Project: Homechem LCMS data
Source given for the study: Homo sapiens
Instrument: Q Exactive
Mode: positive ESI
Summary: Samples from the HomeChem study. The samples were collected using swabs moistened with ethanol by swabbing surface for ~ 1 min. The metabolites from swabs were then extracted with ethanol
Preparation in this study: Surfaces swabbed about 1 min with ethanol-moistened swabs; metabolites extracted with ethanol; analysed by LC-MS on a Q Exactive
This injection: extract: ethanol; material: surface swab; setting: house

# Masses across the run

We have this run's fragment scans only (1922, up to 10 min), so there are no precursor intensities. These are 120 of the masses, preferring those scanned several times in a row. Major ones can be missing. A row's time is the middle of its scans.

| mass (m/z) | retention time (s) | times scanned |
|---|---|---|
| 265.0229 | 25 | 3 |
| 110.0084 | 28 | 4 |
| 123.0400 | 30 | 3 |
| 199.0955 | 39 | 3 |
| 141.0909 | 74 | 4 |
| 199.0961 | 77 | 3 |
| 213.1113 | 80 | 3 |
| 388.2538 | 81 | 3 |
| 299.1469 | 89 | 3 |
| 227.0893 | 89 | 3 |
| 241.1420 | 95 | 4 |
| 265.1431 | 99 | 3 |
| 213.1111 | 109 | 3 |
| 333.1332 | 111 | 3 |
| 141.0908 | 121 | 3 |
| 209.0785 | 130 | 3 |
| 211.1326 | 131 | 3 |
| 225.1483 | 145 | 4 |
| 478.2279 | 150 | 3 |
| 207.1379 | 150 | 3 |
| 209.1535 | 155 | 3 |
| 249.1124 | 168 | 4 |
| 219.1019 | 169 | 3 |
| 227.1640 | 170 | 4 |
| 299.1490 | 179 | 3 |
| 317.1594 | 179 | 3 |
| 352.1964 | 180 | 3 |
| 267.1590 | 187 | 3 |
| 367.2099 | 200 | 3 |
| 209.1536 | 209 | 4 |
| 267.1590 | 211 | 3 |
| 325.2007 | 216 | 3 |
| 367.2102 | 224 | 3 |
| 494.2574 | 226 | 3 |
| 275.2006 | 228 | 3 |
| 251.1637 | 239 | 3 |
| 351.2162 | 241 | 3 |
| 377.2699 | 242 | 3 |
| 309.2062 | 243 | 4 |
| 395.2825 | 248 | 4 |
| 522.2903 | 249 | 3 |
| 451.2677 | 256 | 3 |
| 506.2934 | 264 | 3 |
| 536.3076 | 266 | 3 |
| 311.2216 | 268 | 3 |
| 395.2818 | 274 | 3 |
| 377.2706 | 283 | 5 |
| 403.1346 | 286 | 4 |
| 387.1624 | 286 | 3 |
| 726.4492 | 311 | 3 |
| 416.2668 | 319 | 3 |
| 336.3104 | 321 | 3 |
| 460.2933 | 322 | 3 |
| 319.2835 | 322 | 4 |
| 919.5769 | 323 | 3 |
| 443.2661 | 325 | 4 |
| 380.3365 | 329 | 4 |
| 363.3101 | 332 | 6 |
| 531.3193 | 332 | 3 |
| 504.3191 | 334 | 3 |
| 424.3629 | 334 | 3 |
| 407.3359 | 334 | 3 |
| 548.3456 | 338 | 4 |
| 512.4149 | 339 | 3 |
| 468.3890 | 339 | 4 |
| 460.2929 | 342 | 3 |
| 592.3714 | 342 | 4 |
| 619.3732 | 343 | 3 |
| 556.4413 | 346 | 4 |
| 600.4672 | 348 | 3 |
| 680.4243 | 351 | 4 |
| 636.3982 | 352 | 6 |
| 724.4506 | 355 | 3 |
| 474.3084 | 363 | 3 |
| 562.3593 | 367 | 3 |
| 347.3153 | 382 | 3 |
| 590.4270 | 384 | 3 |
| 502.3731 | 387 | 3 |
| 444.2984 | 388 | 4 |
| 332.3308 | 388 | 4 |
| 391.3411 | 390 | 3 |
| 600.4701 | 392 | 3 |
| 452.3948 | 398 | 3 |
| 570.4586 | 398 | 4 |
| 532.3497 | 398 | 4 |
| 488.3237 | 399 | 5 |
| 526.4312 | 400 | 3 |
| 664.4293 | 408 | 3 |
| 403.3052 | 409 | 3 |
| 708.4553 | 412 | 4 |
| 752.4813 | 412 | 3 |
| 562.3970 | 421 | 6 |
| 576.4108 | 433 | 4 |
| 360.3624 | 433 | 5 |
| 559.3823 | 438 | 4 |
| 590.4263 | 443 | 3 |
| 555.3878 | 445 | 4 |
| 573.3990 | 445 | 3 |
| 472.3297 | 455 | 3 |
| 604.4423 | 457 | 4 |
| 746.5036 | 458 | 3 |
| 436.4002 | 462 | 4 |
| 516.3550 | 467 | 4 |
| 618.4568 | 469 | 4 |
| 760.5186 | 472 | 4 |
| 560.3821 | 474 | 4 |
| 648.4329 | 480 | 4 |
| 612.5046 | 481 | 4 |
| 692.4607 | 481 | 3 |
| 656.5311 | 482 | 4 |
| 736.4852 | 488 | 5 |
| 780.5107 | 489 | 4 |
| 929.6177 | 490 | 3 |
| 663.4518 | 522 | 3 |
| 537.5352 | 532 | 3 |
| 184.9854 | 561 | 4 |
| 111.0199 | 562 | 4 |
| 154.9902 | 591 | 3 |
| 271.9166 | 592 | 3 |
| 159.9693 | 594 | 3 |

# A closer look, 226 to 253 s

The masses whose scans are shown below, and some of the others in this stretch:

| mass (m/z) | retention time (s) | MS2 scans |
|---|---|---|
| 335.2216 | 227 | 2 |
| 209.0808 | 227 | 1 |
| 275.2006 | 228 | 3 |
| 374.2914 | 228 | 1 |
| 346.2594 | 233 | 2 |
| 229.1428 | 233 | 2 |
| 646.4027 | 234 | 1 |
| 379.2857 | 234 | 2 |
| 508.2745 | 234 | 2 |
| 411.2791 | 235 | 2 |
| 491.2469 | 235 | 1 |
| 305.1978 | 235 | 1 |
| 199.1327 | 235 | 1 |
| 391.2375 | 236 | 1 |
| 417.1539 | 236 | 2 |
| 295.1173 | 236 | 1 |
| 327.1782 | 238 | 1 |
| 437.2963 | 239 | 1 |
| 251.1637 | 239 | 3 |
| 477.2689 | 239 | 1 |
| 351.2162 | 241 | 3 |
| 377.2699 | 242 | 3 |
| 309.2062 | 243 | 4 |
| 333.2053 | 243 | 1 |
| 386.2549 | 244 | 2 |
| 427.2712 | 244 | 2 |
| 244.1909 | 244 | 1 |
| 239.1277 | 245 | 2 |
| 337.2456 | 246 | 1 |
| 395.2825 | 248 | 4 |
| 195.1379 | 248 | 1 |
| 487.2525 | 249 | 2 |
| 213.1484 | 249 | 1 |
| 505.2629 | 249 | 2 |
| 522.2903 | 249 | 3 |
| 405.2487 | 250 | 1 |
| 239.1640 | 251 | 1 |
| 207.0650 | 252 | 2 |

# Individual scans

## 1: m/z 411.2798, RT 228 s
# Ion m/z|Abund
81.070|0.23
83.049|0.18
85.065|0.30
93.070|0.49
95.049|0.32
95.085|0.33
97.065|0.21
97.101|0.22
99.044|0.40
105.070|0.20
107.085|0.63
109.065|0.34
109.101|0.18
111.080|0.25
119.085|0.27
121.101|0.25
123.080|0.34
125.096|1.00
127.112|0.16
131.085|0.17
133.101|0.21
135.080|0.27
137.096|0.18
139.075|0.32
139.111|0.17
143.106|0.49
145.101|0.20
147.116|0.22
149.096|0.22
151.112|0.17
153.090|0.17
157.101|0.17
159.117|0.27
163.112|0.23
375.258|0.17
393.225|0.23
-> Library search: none. No confident formula. Losses from the precursor: 2 H2O to 375.258. Small ions: 163.112 C11H15O+, 159.117 C12H15+, 157.101 C12H13+, 151.112 C10H15O+, 147.116 C11H15+, 145.101 C11H13+, 143.106 C8H15O2+, 139.111 C9H15O+, 137.096 C9H13O+, 135.080 C9H11O+, 133.101 C10H13+, 131.085 C10H11+, 127.112 C8H15O+, 125.096 C8H13O+, 123.080 C8H11O+, 121.101 C9H13+, 119.085 C9H11+, 111.080 C7H11O+, 109.101 C8H13+, 109.065 C7H9O+, 107.085 C8H11+, 105.070 C8H9+, 99.044 C5H7O2+, 97.101 C7H13+, 97.065 C6H9O+, 95.085 C7H11+, 95.049 C6H7O+, 93.070 C7H9+, 85.065 C5H9O+, 83.049 C5H7O+, 81.070 C6H9+.

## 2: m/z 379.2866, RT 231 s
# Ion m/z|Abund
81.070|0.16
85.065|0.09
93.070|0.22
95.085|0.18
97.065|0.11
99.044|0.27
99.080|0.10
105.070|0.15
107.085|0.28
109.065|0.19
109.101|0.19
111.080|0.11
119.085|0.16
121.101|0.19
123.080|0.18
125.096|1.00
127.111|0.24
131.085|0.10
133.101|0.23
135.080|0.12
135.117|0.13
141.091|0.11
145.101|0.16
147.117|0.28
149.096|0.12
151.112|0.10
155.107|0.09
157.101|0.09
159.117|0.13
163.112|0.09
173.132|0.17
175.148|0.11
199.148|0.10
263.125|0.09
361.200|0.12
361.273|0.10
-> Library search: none. Ranked ion formulas (unconfirmed): C20H43O4S+ 0.86. If right, neutral C20H42O4S, [M+H]+. Under C20H43O4S+: fragments: 175.148 C13H19+, 173.132 C13H17+, 163.112 C11H15O+, 159.117 C12H15+, 155.107 C9H15O2+, 151.112 C10H15O+, 149.096 C10H13O+, 147.117 C11H15+, 145.101 C11H13+, 141.091 C8H13O2+, 135.117 C10H15+, 135.080 C9H11O+, 133.101 C10H13+, 131.085 C10H11+, 127.111 C8H15O+, 125.096 C8H13O+, 123.080 C8H11O+, 121.101 C9H13+, 119.085 C9H11+, 111.080 C7H11O+, 109.101 C8H13+, 109.065 C7H9O+, 107.085 C8H11+, 105.070 C8H9+, 99.080 C6H11O+, 99.044 C5H7O2+, 97.065 C6H9O+, 95.085 C7H11+, 93.070 C7H9+, 85.065 C5H9O+, 81.070 C6H9+.

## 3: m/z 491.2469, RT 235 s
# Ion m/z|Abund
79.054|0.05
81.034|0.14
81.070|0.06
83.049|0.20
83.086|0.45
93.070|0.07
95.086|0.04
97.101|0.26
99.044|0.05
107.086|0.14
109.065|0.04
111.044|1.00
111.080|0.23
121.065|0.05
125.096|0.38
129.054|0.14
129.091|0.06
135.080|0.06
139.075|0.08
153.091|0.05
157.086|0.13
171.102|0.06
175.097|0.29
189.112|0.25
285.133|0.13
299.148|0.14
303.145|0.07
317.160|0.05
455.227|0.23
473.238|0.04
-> Likely formula C23H38O11 ([M+H]+, ion C23H39O11+). (p = 0.89).
Peak assignments:
473.238 C23H37O10+ loss of H2O
455.227 C23H35O9+ loss of 2 H2O
317.160 C15H25O7+
303.145 C14H23O7+
299.148 C15H23O6+
285.133 C14H21O6+
189.112 C9H17O4+
175.097 C8H15O4+
171.102 C9H15O3+
157.086 C8H13O3+
153.091 C9H13O2+
139.075 C8H11O2+
135.080 C9H11O+
129.091 C7H13O2+
129.054 C6H9O3+
125.096 C8H13O+
121.065 C8H9O+
111.080 C7H11O+
111.044 C6H7O2+
109.065 C7H9O+
107.086 C8H11+
99.044 C5H7O2+
97.101 C7H13+
95.086 C7H11+
93.070 C7H9+
83.086 C6H11+
83.049 C5H7O+
81.070 C6H9+
81.034 C5H5O+
79.054 C6H7+

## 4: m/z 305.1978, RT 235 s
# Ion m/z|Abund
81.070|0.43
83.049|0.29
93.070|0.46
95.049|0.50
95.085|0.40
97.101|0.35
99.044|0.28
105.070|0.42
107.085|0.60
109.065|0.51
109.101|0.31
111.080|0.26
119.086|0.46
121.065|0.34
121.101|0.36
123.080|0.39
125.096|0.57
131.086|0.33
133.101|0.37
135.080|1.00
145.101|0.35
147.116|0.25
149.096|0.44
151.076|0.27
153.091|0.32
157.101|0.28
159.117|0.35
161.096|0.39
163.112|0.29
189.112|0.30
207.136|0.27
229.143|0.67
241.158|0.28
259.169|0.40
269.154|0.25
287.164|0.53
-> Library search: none. No confident formula. Small ions: 159.117 C12H15+, 157.101 C12H13+, 147.116 C11H15+, 145.101 C11H13+, 133.101 C10H13+, 131.086 C10H11+, 125.096 C8H13O+, 121.101 C9H13+, 119.086 C9H11+, 111.080 C7H11O+, 109.101 C8H13+, 107.085 C8H11+, 105.070 C8H9+, 99.044 C5H7O2+, 97.101 C7H13+, 95.085 C7H11+, 95.049 C6H7O+, 93.070 C7H9+, 83.049 C5H7O+, 81.070 C6H9+.

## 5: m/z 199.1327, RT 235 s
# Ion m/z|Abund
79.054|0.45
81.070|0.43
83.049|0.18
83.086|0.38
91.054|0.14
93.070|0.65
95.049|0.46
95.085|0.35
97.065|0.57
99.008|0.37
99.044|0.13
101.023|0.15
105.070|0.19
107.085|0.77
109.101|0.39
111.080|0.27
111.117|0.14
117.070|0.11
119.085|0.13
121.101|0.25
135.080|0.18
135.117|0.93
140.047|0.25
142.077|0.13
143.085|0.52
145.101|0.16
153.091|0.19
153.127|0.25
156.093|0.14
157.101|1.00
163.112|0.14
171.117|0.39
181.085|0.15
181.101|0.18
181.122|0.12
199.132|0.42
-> Likely formula C11H18O3 ([M+H]+, ion C11H19O3+). (p = 0.82).
Peak assignments:
199.132 precursor
181.122 C11H17O2+ loss of H2O
163.112 C11H15O+ loss of 2 H2O
153.127 C10H17O+ loss of CH2O2
153.091 C9H13O2+ loss of C2H6O
145.101 C11H13+ loss of 3 H2O
135.117 C10H15+ loss of CH2O2 + H2O
135.080 C9H11O+
121.101 C9H13+ loss of C2H6O3
119.085 C9H11+
117.070 C9H9+
111.117 C8H15+ loss of C3H4O3
111.080 C7H11O+ loss of C4H8O2
109.101 C8H13+ loss of C3H6O3
107.085 C8H11+ loss of C3H8O3
105.070 C8H9+
101.023 C4H5O3+ loss of C7H14
99.044 C5H7O2+
99.008 C4H3O3+
97.065 C6H9O+
95.085 C7H11+
95.049 C6H7O+
93.070 C7H9+
91.054 C7H7+
83.086 C6H11+
83.049 C5H7O+
81.070 C6H9+
79.054 C6H7+

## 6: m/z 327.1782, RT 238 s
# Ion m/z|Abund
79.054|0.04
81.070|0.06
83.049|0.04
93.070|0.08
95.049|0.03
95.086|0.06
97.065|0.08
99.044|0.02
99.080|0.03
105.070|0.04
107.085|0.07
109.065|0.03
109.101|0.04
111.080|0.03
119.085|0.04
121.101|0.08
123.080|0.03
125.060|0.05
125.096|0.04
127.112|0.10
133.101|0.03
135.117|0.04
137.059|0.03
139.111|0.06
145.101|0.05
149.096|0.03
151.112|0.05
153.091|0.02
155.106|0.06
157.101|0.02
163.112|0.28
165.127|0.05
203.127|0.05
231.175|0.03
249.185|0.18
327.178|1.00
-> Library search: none. No confident formula. Small ions: 165.127 C11H17O+, 163.112 C11H15O+, 157.101 C12H13+, 155.106 C9H15O2+, 151.112 C10H15O+, 149.096 C10H13O+, 145.101 C11H13+, 139.111 C9H15O+, 135.117 C10H15+, 133.101 C10H13+, 127.112 C8H15O+, 125.096 C8H13O+, 125.060 C7H9O2+, 123.080 C8H11O+, 121.101 C9H13+, 119.085 C9H11+, 111.080 C7H11O+, 109.101 C8H13+, 109.065 C7H9O+, 107.085 C8H11+, 105.070 C8H9+, 99.080 C6H11O+, 99.044 C5H7O2+, 97.065 C6H9O+, 95.086 C7H11+, 95.049 C6H7O+, 93.070 C7H9+, 83.049 C5H7O+, 81.070 C6H9+, 79.054 C6H7+.

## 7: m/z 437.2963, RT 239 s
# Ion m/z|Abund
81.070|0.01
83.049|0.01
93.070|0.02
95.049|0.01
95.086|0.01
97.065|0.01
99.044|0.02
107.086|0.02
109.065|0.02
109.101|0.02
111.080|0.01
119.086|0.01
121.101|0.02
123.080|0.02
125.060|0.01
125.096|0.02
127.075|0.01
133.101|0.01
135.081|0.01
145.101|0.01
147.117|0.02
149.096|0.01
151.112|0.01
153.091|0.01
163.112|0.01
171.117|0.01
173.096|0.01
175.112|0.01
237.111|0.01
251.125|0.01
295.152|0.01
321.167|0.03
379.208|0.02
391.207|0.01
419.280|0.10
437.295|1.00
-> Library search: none. No confident formula. Small ions: 171.117 C13H15+, 163.112 C11H15O+, 151.112 C10H15O+, 149.096 C10H13O+, 147.117 C11H15+, 145.101 C11H13+, 135.081 C9H11O+, 133.101 C10H13+, 127.075 C7H11O2+, 125.096 C8H13O+, 125.060 C7H9O2+, 123.080 C8H11O+, 121.101 C9H13+, 119.086 C9H11+, 111.080 C7H11O+, 109.101 C8H13+, 109.065 C7H9O+, 107.086 C8H11+, 99.044 C5H7O2+, 97.065 C6H9O+, 95.086 C7H11+, 95.049 C6H7O+, 93.070 C7H9+, 83.049 C5H7O+, 81.070 C6H9+.

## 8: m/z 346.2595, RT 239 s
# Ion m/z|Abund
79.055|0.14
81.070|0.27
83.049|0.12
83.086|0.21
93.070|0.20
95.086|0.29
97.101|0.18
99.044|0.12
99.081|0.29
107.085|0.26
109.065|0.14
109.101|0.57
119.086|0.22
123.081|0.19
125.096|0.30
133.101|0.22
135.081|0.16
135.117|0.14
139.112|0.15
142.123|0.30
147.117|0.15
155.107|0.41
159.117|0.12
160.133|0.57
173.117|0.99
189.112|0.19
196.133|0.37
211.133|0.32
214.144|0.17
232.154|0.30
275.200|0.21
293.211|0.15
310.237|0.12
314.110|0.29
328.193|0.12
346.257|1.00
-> Likely formula C18H35NO5 ([M+H]+, ion C18H36NO5+). (p = 0.84).
Peak assignments:
346.257 precursor
310.237 C18H32NO3+ loss of 2 H2O
293.211 C18H29O3+ loss of 2 H2O + NH3
275.200 C18H27O2+
232.154 C11H22NO4+
214.144 C11H20NO3+
189.112 C9H17O4+
173.117 C9H17O3+
160.133 C8H18NO2+
159.117 C12H15+
155.107 C9H15O2+
147.117 C11H15+
142.123 C8H16NO+
139.112 C9H15O+
135.117 C10H15+
135.081 C9H11O+
133.101 C10H13+
125.096 C8H13O+
123.081 C8H11O+
119.086 C9H11+
109.101 C8H13+
109.065 C7H9O+
107.085 C8H11+
99.081 C6H11O+
99.044 C5H7O2+
97.101 C7H13+
95.086 C7H11+
93.070 C7H9+
83.086 C6H11+
83.049 C5H7O+
81.070 C6H9+
79.055 C6H7+

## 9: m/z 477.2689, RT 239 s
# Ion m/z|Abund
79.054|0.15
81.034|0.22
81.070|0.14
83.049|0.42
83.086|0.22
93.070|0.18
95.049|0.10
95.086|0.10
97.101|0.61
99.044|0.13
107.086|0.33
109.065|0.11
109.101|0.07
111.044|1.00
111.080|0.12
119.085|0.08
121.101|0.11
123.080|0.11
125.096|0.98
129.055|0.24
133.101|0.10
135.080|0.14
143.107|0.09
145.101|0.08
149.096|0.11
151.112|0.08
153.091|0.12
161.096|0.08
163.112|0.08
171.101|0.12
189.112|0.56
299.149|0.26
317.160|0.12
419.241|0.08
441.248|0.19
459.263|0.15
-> Likely formula C23H40O10 ([M+H]+, ion C23H41O10+). (p = 0.85).
Peak assignments:
441.248 C23H37O8+ loss of 2 H2O
317.160 C15H25O7+
299.149 C15H23O6+
189.112 C9H17O4+
171.101 C9H15O3+
163.112 C11H15O+
161.096 C11H13O+
153.091 C9H13O2+
151.112 C10H15O+
149.096 C10H13O+
145.101 C11H13+
143.107 C8H15O2+
135.080 C9H11O+
133.101 C10H13+
129.055 C6H9O3+
125.096 C8H13O+
123.080 C8H11O+
121.101 C9H13+
119.085 C9H11+
111.080 C7H11O+
111.044 C6H7O2+
109.101 C8H13+
109.065 C7H9O+
107.086 C8H11+
99.044 C5H7O2+
97.101 C7H13+
95.086 C7H11+
95.049 C6H7O+
93.070 C7H9+
83.086 C6H11+
83.049 C5H7O+
81.070 C6H9+
81.034 C5H5O+
79.054 C6H7+

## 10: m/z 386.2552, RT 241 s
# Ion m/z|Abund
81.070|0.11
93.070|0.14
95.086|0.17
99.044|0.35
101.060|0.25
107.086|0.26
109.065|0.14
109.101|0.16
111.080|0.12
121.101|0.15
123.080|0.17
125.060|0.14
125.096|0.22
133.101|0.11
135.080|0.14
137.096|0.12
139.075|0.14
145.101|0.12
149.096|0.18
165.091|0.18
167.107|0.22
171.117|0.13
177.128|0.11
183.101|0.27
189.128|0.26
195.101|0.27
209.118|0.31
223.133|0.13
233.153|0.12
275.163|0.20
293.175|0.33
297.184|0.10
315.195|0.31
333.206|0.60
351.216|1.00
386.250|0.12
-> Ion formula probably C20H36NO6+. (p = 0.85).
Peak assignments:
386.250 precursor
351.216 C20H31O5+ loss of H2O + NH3
333.206 C20H29O4+ loss of 2 H2O + NH3
315.195 C20H27O3+
297.184 C20H25O2+
293.175 C17H25O4+
275.163 C17H23O3+
223.133 C13H19O3+
209.118 C12H17O3+
195.101 C11H15O3+
189.128 C13H17O+
183.101 C10H15O3+
177.128 C12H17O+
171.117 C13H15+
167.107 C10H15O2+
165.091 C10H13O2+
149.096 C10H13O+
145.101 C11H13+
139.075 C8H11O2+
137.096 C9H13O+
135.080 C9H11O+
133.101 C10H13+
125.096 C8H13O+
125.060 C7H9O2+
123.080 C8H11O+
121.101 C9H13+
111.080 C7H11O+
109.101 C8H13+
109.065 C7H9O+
107.086 C8H11+
101.060 C5H9O2+
99.044 C5H7O2+
95.086 C7H11+
93.070 C7H9+
81.070 C6H9+

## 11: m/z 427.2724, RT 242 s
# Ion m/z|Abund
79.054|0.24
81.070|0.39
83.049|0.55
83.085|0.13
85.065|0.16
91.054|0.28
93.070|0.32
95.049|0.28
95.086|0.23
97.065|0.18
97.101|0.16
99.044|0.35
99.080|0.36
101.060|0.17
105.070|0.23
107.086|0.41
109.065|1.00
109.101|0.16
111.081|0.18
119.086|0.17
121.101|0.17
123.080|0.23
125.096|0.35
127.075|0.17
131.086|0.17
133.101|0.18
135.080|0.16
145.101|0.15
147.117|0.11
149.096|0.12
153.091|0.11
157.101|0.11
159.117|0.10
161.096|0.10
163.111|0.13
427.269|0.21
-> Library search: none. No confident formula. Small ions: 163.111 C11H15O+, 159.117 C12H15+, 157.101 C12H13+, 149.096 C10H13O+, 147.117 C11H15+, 145.101 C11H13+, 135.080 C9H11O+, 133.101 C10H13+, 131.086 C10H11+, 127.075 C7H11O2+, 125.096 C8H13O+, 123.080 C8H11O+, 121.101 C9H13+, 119.086 C9H11+, 111.081 C7H11O+, 109.101 C8H13+, 109.065 C7H9O+, 107.086 C8H11+, 105.070 C8H9+, 101.060 C5H9O2+, 99.080 C6H11O+, 99.044 C5H7O2+, 97.101 C7H13+, 97.065 C6H9O+, 95.086 C7H11+, 95.049 C6H7O+, 93.070 C7H9+, 91.054 C7H7+, 85.065 C5H9O+, 83.085 C6H11+, 83.049 C5H7O+, 81.070 C6H9+, 79.054 C6H7+.

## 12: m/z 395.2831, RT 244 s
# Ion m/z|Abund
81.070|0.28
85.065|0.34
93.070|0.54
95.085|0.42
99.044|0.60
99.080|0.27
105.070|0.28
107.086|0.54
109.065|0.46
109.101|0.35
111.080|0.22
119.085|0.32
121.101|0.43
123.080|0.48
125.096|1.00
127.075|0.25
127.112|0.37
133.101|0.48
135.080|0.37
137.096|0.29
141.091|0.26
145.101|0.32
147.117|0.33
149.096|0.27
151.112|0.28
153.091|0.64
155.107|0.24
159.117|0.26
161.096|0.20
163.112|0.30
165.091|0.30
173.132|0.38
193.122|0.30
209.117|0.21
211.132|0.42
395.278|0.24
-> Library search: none. Ranked ion formulas (unconfirmed): C20H43O5S+ 0.10. Small ions: 173.132 C13H17+, 163.112 C11H15O+, 159.117 C12H15+, 155.107 C9H15O2+, 151.112 C10H15O+, 149.096 C10H13O+, 147.117 C11H15+, 145.101 C11H13+, 141.091 C8H13O2+, 137.096 C9H13O+, 135.080 C9H11O+, 133.101 C10H13+, 127.112 C8H15O+, 127.075 C7H11O2+, 125.096 C8H13O+, 123.080 C8H11O+, 121.101 C9H13+, 119.085 C9H11+, 111.080 C7H11O+, 109.101 C8H13+, 109.065 C7H9O+, 107.086 C8H11+, 105.070 C8H9+, 99.080 C6H11O+, 99.044 C5H7O2+, 95.085 C7H11+, 93.070 C7H9+, 85.065 C5H9O+, 81.070 C6H9+.

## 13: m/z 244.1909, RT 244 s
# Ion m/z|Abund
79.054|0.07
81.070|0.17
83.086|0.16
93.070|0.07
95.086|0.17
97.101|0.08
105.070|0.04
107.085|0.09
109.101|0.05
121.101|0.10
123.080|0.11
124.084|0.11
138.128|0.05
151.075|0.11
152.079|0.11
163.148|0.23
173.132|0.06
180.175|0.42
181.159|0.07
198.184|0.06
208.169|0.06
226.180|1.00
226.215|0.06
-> Likely formula C13H25NO3 ([M+H]+, ion C13H26NO3+). (p = 0.95). Likely class: Fatty Acyls.
Peak assignments:
226.180 C13H24NO2+ loss of H2O
208.169 C13H22NO+ loss of 2 H2O
198.184 C12H24NO+ loss of CH2O2
181.159 C12H21O+ loss of CH5NO2
180.175 C12H22N+ loss of CH2O2 + H2O
173.132 C13H17+
163.148 C12H19+
138.128 C9H16N+
123.080 C8H11O+
121.101 C9H13+
109.101 C8H13+
107.085 C8H11+
105.070 C8H9+
97.101 C7H13+
95.086 C7H11+
93.070 C7H9+
83.086 C6H11+
81.070 C6H9+
79.054 C6H7+
Possible structures for C13H25NO3 [M+H]+ (probability):
13-amino-13-oxotridecanoic acid, NC(=O)CCCCCCCCCCCC(=O)O (in silico) (0.21)
none of these (0.79)

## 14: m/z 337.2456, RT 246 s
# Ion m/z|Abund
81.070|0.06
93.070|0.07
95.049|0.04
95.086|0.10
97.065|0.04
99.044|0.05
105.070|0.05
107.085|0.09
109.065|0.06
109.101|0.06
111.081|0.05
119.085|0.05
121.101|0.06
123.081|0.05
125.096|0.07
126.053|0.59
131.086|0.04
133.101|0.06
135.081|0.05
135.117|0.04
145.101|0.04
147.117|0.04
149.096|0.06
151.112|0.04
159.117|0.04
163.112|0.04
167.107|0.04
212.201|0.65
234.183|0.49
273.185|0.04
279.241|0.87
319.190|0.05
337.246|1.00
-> Ion formula probably C17H34N2NaO3+. (p = 0.59).
Peak assignments:
337.246 precursor
279.241 C15H32N2NaO+ loss of C2H2O2
234.183 C13H25NNaO+
212.201 C13H26NO+
167.107 C10H15O2+
163.112 C11H15O+
159.117 C12H15+
151.112 C10H15O+
149.096 C10H13O+
147.117 C11H15+
145.101 C11H13+
135.117 C10H15+
135.081 C9H11O+
133.101 C10H13+
131.086 C10H11+
126.053 C4H9NNaO2+
125.096 C8H13O+
123.081 C8H11O+
121.101 C9H13+
119.085 C9H11+
111.081 C7H11O+
109.101 C8H13+
109.065 C7H9O+
107.085 C8H11+
105.070 C8H9+
99.044 C5H7O2+
97.065 C6H9O+
95.086 C7H11+
95.049 C6H7O+
93.070 C7H9+
81.070 C6H9+
Possible structures for C17H34N2O3 [M+Na]+ (probability):
2-[3-(decanoylamino)propyl-dimethylazaniumyl]acetate, CCCCCCCCCC(=O)NCCC[N+](C)(C)CC(=O)[O-] (0.17)
CCCCCCCCCCC(=O)NCCN(CC)CC(=O)O (in silico) (0.05)
none of these (0.78)

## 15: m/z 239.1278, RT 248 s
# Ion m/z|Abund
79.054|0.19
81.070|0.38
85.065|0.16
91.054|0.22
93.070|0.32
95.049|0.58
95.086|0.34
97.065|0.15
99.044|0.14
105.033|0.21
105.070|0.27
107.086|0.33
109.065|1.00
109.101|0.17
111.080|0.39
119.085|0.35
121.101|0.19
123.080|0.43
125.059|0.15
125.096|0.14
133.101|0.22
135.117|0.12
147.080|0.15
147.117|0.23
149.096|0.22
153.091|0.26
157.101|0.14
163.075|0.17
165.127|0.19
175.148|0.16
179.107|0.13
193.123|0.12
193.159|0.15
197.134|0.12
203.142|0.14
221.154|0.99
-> Likely formula C13H18O4 ([M+H]+, ion C13H19O4+). (p = 0.74).
Peak assignments:
193.123 C12H17O2+ loss of CH2O2
179.107 C11H15O2+ loss of C2H4O2
165.127 C11H17O+ loss of C2H2O3
163.075 C10H11O2+ loss of C3H8O2
157.101 C12H13+
153.091 C9H13O2+ loss of C4H6O2
149.096 C10H13O+ loss of C3H6O3
147.117 C11H15+ loss of C2H4O4
147.080 C10H11O+ loss of C3H8O3
135.117 C10H15+
133.101 C10H13+
125.096 C8H13O+
125.059 C7H9O2+
123.080 C8H11O+
121.101 C9H13+
119.085 C9H11+
111.080 C7H11O+
109.101 C8H13+
109.065 C7H9O+
107.086 C8H11+
105.070 C8H9+
105.033 C7H5O+
99.044 C5H7O2+
97.065 C6H9O+
95.086 C7H11+
95.049 C6H7O+
93.070 C7H9+
91.054 C7H7+
85.065 C5H9O+
81.070 C6H9+
79.054 C6H7+

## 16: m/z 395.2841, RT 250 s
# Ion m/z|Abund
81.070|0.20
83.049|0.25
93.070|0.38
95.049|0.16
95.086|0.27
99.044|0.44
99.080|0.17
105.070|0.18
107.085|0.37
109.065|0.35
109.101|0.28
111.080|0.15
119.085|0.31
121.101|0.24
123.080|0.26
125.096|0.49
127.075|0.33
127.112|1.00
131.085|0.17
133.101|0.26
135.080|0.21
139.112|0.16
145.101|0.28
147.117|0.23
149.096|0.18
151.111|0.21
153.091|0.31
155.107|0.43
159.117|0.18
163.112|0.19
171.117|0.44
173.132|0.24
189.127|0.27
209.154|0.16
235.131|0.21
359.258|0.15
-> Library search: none. No confident formula. Small ions: 173.132 C13H17+, 171.117 C13H15+, 163.112 C11H15O+, 159.117 C12H15+, 155.107 C9H15O2+, 149.096 C10H13O+, 147.117 C11H15+, 145.101 C11H13+, 139.112 C9H15O+, 135.080 C9H11O+, 133.101 C10H13+, 131.085 C10H11+, 127.112 C8H15O+, 127.075 C7H11O2+, 125.096 C8H13O+, 123.080 C8H11O+, 121.101 C9H13+, 119.085 C9H11+, 111.080 C7H11O+, 109.101 C8H13+, 109.065 C7H9O+, 107.085 C8H11+, 105.070 C8H9+, 99.080 C6H11O+, 99.044 C5H7O2+, 95.086 C7H11+, 95.049 C6H7O+, 93.070 C7H9+, 83.049 C5H7O+, 81.070 C6H9+.

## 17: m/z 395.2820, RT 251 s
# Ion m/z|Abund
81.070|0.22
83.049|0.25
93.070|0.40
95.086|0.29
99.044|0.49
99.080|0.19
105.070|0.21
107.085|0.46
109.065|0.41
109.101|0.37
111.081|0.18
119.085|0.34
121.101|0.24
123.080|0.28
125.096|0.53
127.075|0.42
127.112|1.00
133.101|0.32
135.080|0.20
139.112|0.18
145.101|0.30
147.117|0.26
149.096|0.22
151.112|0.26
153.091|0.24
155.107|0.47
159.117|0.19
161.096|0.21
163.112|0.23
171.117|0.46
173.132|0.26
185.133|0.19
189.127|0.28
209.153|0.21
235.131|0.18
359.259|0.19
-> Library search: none. Ranked ion formulas (unconfirmed): C20H43O5S+ 0.35. Small ions: 173.132 C13H17+, 171.117 C13H15+, 163.112 C11H15O+, 159.117 C12H15+, 155.107 C9H15O2+, 151.112 C10H15O+, 149.096 C10H13O+, 147.117 C11H15+, 145.101 C11H13+, 139.112 C9H15O+, 135.080 C9H11O+, 133.101 C10H13+, 127.112 C8H15O+, 127.075 C7H11O2+, 125.096 C8H13O+, 123.080 C8H11O+, 121.101 C9H13+, 119.085 C9H11+, 111.081 C7H11O+, 109.101 C8H13+, 109.065 C7H9O+, 107.085 C8H11+, 105.070 C8H9+, 99.080 C6H11O+, 99.044 C5H7O2+, 95.086 C7H11+, 93.070 C7H9+, 83.049 C5H7O+, 81.070 C6H9+.

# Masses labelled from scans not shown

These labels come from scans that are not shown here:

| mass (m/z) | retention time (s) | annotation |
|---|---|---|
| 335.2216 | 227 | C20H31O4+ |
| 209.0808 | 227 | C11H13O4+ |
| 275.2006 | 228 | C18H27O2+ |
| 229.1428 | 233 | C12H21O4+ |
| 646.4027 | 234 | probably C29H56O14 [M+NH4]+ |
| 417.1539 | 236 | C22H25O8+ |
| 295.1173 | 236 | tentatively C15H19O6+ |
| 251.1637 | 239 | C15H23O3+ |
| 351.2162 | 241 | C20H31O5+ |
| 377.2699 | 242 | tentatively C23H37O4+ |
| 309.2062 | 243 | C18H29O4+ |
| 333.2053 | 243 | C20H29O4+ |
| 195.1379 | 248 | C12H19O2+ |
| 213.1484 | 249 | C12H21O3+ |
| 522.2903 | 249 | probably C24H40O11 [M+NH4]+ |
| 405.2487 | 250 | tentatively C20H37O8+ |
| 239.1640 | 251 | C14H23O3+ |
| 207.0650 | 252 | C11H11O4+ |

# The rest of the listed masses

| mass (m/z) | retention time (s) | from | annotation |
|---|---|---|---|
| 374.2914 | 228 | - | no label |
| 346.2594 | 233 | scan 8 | probably C18H35NO5 [M+H]+ |
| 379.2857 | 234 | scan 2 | no label |
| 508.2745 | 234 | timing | probably [M+NH4]+ of the molecule that gives 491.2469 (C23H38O11) |
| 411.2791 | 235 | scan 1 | no label |
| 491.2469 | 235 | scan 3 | probably C23H38O11 [M+H]+ |
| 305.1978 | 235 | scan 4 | no label |
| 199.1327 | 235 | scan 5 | probably C11H18O3 [M+H]+ |
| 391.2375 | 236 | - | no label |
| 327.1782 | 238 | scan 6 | no label |
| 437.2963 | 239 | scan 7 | no label |
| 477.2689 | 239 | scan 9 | probably C23H40O10 [M+H]+ |
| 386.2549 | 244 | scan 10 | tentatively C20H36NO6+ |
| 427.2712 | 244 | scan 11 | no label |
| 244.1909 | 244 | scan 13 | probably C13H25NO3 [M+H]+ |
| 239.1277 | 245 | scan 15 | probably C13H18O4 [M+H]+ |
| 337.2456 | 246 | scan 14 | tentatively C17H34N2NaO3+ |
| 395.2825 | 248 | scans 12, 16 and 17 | no label |
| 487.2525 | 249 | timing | probably [M+H-H2O]+ of the molecule that gives 522.2903 (C24H40O11) |
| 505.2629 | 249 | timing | probably [M+H]+ of the molecule that gives 522.2903 (C24H40O11) |

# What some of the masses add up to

- At 235 s, 2 masses probably come from one molecule, C23H38O11: 491.2469 [M+H]+ and 508.2745 [M+NH4]+.
- At 249 s, 3 masses probably come from one molecule, C24H40O11: 522.2903 [M+NH4]+, 505.2629 [M+H]+ and 487.2525 [M+H-H2O]+.